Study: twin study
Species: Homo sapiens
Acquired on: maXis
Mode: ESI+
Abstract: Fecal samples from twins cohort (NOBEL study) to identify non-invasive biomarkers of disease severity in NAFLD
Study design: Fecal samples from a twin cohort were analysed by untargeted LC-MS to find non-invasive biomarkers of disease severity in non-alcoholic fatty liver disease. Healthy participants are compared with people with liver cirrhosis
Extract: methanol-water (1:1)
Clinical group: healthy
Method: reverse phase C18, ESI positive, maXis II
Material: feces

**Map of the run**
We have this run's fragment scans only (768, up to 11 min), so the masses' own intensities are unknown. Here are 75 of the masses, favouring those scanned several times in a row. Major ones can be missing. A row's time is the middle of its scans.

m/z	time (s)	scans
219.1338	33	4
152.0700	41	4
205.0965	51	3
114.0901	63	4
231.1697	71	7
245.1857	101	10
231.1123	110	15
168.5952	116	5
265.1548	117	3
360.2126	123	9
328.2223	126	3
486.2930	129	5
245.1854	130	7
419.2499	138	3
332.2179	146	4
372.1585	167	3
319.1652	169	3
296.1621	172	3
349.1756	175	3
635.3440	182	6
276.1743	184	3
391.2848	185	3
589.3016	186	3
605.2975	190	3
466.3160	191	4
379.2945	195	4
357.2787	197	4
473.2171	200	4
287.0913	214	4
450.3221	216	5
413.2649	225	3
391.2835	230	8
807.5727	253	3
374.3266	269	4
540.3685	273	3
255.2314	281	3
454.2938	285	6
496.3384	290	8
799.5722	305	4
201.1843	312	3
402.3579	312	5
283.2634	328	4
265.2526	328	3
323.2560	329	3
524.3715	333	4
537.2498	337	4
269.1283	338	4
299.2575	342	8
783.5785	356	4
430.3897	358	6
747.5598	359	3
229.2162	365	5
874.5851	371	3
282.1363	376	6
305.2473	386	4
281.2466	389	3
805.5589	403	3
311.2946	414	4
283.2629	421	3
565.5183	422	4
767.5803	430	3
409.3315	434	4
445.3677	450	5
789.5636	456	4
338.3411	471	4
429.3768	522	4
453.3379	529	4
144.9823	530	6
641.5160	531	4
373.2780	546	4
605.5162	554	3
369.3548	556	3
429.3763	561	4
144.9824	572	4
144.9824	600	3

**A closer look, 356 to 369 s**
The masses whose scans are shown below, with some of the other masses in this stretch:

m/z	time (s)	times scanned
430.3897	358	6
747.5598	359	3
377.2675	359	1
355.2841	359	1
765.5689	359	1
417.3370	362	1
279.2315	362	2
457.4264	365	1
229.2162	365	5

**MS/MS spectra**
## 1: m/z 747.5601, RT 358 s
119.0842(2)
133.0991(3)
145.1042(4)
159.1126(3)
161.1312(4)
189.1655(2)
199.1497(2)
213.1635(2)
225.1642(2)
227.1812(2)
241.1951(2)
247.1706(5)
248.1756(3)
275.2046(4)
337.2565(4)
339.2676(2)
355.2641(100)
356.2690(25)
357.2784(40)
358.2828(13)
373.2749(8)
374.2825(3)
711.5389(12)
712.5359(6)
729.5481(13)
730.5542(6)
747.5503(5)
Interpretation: Tentative composition C48H75O6+. This ion alone may not settle the call.
Peaks:
  747.5503 C48H75O6+ precursor
  357.2784 C24H37O2+
  355.2641 C24H35O2+
  161.1312 C12H17+

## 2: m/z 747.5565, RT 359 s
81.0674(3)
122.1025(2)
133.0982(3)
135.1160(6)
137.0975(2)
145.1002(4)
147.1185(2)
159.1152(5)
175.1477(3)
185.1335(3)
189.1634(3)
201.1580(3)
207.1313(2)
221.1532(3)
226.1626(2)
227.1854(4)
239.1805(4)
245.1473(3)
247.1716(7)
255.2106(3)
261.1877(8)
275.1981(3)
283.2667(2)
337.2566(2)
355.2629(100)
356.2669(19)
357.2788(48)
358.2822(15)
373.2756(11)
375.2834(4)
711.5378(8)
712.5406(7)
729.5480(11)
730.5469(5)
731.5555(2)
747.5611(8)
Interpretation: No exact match. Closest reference: *OC1CCC2(C)C(C1)CC(O)C1C2CC(O)C2(C)C(C(C)CCC(=O)O)CCC12 with * = one 22:5 acyl chain ([M+H]+ 721.5402), shifted by +26.0157 (+C2H2). So [M+H]+ of C48H74O6. The scaffold is a hypothesis.
Peaks:
  357.2788 C24H37O2+
  355.2629 C24H35O2+
  337.2566 C17H37O6+
  275.1981 C18H27O2+
  255.2106 C19H27+
  221.1532 C14H21O2+
  189.1634 C14H21+
  175.1477 C13H19+
  159.1152 C12H15+
  145.1002 C11H13+

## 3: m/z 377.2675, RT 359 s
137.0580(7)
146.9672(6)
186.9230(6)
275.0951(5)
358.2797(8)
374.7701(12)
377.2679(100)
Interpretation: Tentative composition C23H37O4+. This scan alone may not settle the call.

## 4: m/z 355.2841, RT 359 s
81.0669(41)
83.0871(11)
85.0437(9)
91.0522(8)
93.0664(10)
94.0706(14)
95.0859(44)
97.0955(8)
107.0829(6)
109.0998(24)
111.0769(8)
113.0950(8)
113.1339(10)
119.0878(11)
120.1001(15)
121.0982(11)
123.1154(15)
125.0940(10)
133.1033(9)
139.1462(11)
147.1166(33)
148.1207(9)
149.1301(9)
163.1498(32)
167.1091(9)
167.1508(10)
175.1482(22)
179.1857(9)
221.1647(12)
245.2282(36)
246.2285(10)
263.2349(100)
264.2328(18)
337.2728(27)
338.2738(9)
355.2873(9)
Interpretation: Probably MG 18:2, C21H38O4, as [M+H]+. This scan alone may not settle the call.
Peaks:
  337.2728 C21H37O3+ loss of H2O
  263.2349 C18H31O+ loss of C3H8O3
  175.1482 C13H19+
  147.1166 C11H15+
  139.1462 C10H19+
  125.0940 C8H13O+
  123.1154 C9H15+
  113.0950 C7H13O+
  109.0998 C8H13+
  95.0859 C7H11+

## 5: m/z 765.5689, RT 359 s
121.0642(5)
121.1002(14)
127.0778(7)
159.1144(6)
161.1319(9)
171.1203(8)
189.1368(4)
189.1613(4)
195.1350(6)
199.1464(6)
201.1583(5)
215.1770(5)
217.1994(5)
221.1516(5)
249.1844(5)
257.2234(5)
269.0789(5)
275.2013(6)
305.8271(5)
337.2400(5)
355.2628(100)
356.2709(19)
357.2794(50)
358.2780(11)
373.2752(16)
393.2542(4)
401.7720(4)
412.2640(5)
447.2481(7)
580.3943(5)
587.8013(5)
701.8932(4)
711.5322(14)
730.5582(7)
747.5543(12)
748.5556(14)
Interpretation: Tentative composition C48H77O7+.
Peaks:
  747.5543 C48H75O6+ loss of H2O
  711.5322 C48H71O4+ loss of 3 H2O
  393.2542 C30H33+
  357.2794 C24H37O2+
  355.2628 C24H35O2+
  275.2013 C18H27O2+
  269.0789 C16H13O4+
  257.2234 C19H29+
  249.1844 C16H25O2+
  221.1516 C14H21O2+
  215.1770 C16H23+
  199.1464 C15H19+
  189.1613 C14H21+
  161.1319 C12H17+
  121.1002 C9H13+
  121.0642 C8H9O+

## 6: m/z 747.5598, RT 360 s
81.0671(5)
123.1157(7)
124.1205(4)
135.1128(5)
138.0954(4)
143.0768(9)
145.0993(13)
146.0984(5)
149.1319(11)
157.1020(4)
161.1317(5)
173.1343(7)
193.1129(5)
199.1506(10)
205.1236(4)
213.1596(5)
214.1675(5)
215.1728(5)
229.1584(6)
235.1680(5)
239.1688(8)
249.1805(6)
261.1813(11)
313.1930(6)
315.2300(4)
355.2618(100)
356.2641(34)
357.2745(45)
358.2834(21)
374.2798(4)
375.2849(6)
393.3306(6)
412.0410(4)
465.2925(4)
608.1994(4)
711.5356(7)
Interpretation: Tentative composition C48H75O6+. This ion alone may not settle the call.
Peaks:
  711.5356 C48H71O4+ loss of 2 H2O
  375.2849 C24H39O3+
  357.2745 C24H37O2+
  355.2618 C24H35O2+
  315.2300 C21H31O2+
  313.1930 C24H25+
  261.1813 C17H25O2+
  235.1680 C15H23O2+
  229.1584 C16H21O+
  161.1317 C12H17+
  149.1319 C11H17+
  145.0993 C11H13+
  123.1157 C9H15+

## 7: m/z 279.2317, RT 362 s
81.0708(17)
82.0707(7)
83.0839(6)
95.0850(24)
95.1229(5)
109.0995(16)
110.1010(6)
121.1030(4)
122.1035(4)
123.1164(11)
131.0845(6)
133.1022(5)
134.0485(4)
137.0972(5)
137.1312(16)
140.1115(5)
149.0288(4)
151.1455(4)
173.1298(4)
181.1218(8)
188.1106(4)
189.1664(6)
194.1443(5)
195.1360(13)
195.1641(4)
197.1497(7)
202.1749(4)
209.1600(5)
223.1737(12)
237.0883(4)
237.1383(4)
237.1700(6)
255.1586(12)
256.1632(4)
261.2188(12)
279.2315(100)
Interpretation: Composition C18H31O2+; not identified further.

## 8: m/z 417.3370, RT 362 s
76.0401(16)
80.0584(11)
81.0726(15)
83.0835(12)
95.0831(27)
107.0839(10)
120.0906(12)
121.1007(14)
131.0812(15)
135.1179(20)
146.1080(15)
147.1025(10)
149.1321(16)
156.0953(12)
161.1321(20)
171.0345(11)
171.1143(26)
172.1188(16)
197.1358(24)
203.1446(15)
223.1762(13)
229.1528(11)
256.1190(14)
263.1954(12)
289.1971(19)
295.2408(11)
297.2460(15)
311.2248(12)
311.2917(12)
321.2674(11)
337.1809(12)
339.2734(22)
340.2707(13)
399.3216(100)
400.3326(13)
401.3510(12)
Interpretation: Composition C27H45O3+; not identified further. Much of the strong signal is not assigned to this ion.

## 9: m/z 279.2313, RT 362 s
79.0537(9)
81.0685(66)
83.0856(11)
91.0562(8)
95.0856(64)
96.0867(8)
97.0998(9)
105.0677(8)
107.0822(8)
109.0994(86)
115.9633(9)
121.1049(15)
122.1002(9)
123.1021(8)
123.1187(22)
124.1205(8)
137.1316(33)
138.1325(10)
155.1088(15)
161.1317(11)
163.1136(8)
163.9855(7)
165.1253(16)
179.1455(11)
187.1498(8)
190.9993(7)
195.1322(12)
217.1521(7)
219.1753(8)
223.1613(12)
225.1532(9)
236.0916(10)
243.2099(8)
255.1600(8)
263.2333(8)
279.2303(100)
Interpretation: Composition C18H31O2+; not identified further. Likely class: Fatty Acyls.
Peaks:
  279.2303 C18H31O2+ precursor
  243.2099 C18H27+ loss of 2 H2O
  165.1253 C11H17O+ loss of C7H14O
  161.1317 C12H17+ loss of C6H14O2
  137.1316 C10H17+ loss of C8H14O2
  109.0994 C8H13+ loss of C10H18O2
  97.0998 C7H13+ loss of C11H18O2
  95.0856 C7H11+ loss of C11H20O2
  83.0856 C6H11+ loss of C12H20O2
  81.0685 C6H9+ loss of C12H22O2
  79.0537 C6H7+

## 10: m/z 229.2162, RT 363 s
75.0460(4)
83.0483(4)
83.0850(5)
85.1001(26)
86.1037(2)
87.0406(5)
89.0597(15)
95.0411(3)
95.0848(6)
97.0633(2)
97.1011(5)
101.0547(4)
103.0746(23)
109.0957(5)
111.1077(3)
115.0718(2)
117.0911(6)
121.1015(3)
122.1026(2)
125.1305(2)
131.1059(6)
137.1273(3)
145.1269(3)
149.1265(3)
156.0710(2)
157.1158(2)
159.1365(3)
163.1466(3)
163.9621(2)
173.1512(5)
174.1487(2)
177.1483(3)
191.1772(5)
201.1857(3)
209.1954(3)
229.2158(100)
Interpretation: Ion C14H29O2+, likely [M+H]+ of C14H28O2; structure open. Likely class: Fatty Acyls.
Peaks:
  229.2158 C14H29O2+ precursor
  173.1512 C10H21O2+ loss of C4H8
  163.1466 C12H19+
  159.1365 C9H19O2+ loss of C5H10
  131.1059 C7H15O2+ loss of C7H14
  125.1305 C9H17+ loss of C5H12O2
  121.1015 C9H13+
  117.0911 C6H13O2+ loss of C8H16
  103.0746 C5H11O2+ loss of C9H18
  97.1011 C7H13+ loss of C7H16O2
  97.0633 C6H9O+
  95.0848 C7H11+
  85.1001 C6H13+ loss of C8H16O2
  83.0850 C6H11+ loss of C8H18O2
  83.0483 C5H7O+

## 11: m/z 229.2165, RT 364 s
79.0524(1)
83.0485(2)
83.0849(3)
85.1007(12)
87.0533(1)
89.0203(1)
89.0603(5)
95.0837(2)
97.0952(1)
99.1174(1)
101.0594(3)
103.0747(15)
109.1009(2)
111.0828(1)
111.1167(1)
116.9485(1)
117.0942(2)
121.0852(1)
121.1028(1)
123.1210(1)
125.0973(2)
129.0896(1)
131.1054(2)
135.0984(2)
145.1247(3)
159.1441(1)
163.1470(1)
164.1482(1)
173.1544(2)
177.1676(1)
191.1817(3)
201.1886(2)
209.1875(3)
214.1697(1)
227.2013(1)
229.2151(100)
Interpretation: Ion C14H29O2+, likely [M+H]+ of C14H28O2; structure open. Likely class: Fatty Acyls.
Peaks:
  229.2151 C14H29O2+ precursor
  163.1470 C12H19+
  131.1054 C7H15O2+ loss of C7H14
  129.0896 C7H13O2+ loss of C7H16
  111.1167 C8H15+ loss of C6H14O2
  109.1009 C8H13+
  103.0747 C5H11O2+ loss of C9H18
  101.0594 C5H9O2+ loss of C9H20
  99.1174 C7H15+ loss of C7H14O2
  95.0837 C7H11+
  85.1007 C6H13+ loss of C8H16O2
  83.0849 C6H11+ loss of C8H18O2
  83.0485 C5H7O+
  79.0524 C6H7+

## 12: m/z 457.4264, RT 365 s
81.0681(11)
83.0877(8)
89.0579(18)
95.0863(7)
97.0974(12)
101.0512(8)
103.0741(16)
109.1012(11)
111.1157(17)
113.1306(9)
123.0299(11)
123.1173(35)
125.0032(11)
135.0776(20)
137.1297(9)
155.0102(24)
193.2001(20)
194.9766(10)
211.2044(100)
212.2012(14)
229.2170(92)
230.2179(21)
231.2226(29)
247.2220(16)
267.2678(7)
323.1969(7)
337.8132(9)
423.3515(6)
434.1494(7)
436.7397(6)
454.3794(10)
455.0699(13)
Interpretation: Comes out with scan 10, and together they fit one molecule, C14H28O2, as [M+H]+ there and [2M+H]+ here. From this scan alone: The ion at 229.2170 would be the monomer if this is a proton-bound dimer. Fragments with one fitting formula: 123.1173 C9H15+, 113.1306 C8H17+, 111.1157 C8H15+, 109.1012 C8H13+, 95.0863 C7H11+, 89.0579 C4H9O2+. Often a marker: 89.0579 (polyethylene glycol unit); isomers are possible.

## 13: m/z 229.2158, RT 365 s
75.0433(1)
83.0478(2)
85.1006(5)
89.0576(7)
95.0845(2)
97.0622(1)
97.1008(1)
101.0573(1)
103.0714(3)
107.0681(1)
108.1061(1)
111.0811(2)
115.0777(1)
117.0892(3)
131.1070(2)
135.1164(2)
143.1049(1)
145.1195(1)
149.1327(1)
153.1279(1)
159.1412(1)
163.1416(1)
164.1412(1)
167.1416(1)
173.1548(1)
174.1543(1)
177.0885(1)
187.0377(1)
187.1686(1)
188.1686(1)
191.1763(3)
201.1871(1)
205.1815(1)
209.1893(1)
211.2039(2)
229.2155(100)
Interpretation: Composition C14H29O2+; not identified further.

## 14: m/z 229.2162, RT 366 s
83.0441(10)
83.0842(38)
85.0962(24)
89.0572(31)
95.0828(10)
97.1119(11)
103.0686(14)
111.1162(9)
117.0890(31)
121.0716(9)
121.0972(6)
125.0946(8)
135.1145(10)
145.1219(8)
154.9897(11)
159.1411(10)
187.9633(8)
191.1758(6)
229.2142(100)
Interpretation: Ion C14H29O2+, likely [M+H]+ of C14H28O2; structure open.

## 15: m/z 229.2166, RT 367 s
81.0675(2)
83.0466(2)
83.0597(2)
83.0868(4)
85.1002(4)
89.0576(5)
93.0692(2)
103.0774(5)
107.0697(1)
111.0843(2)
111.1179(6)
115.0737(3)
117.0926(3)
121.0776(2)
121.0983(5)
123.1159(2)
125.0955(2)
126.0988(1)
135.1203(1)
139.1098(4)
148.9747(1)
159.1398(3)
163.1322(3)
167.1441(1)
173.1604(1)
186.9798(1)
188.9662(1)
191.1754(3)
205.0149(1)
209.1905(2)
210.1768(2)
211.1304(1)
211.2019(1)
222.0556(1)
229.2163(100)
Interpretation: Composition C14H29O2+; not identified further.

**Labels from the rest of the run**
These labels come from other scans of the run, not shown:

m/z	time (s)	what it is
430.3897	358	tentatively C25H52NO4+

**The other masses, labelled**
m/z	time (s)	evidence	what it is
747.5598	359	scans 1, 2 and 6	probably C48H74O6 [M+H]+
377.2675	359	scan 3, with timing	tentatively C23H37O4+, though it may just be [M+Na]+ of the molecule that gives 355.2841 (likely MG 18:2)
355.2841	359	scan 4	likely MG 18:2, C21H38O4 [M+H]+
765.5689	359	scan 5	tentatively C48H77O7+
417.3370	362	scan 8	probably C27H45O3+ (the spectrum may be mixed)
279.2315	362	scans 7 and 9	probably C18H31O2+
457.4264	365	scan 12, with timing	probably [2M+H]+ of the molecule that gives 229.2162 (C14H28O2)
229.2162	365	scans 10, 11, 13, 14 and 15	probably C14H28O2 [M+H]+

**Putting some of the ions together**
- At 365 s, 2 masses probably come from one molecule, C14H28O2: 229.2162 [M+H]+ and 457.4264 [2M+H]+.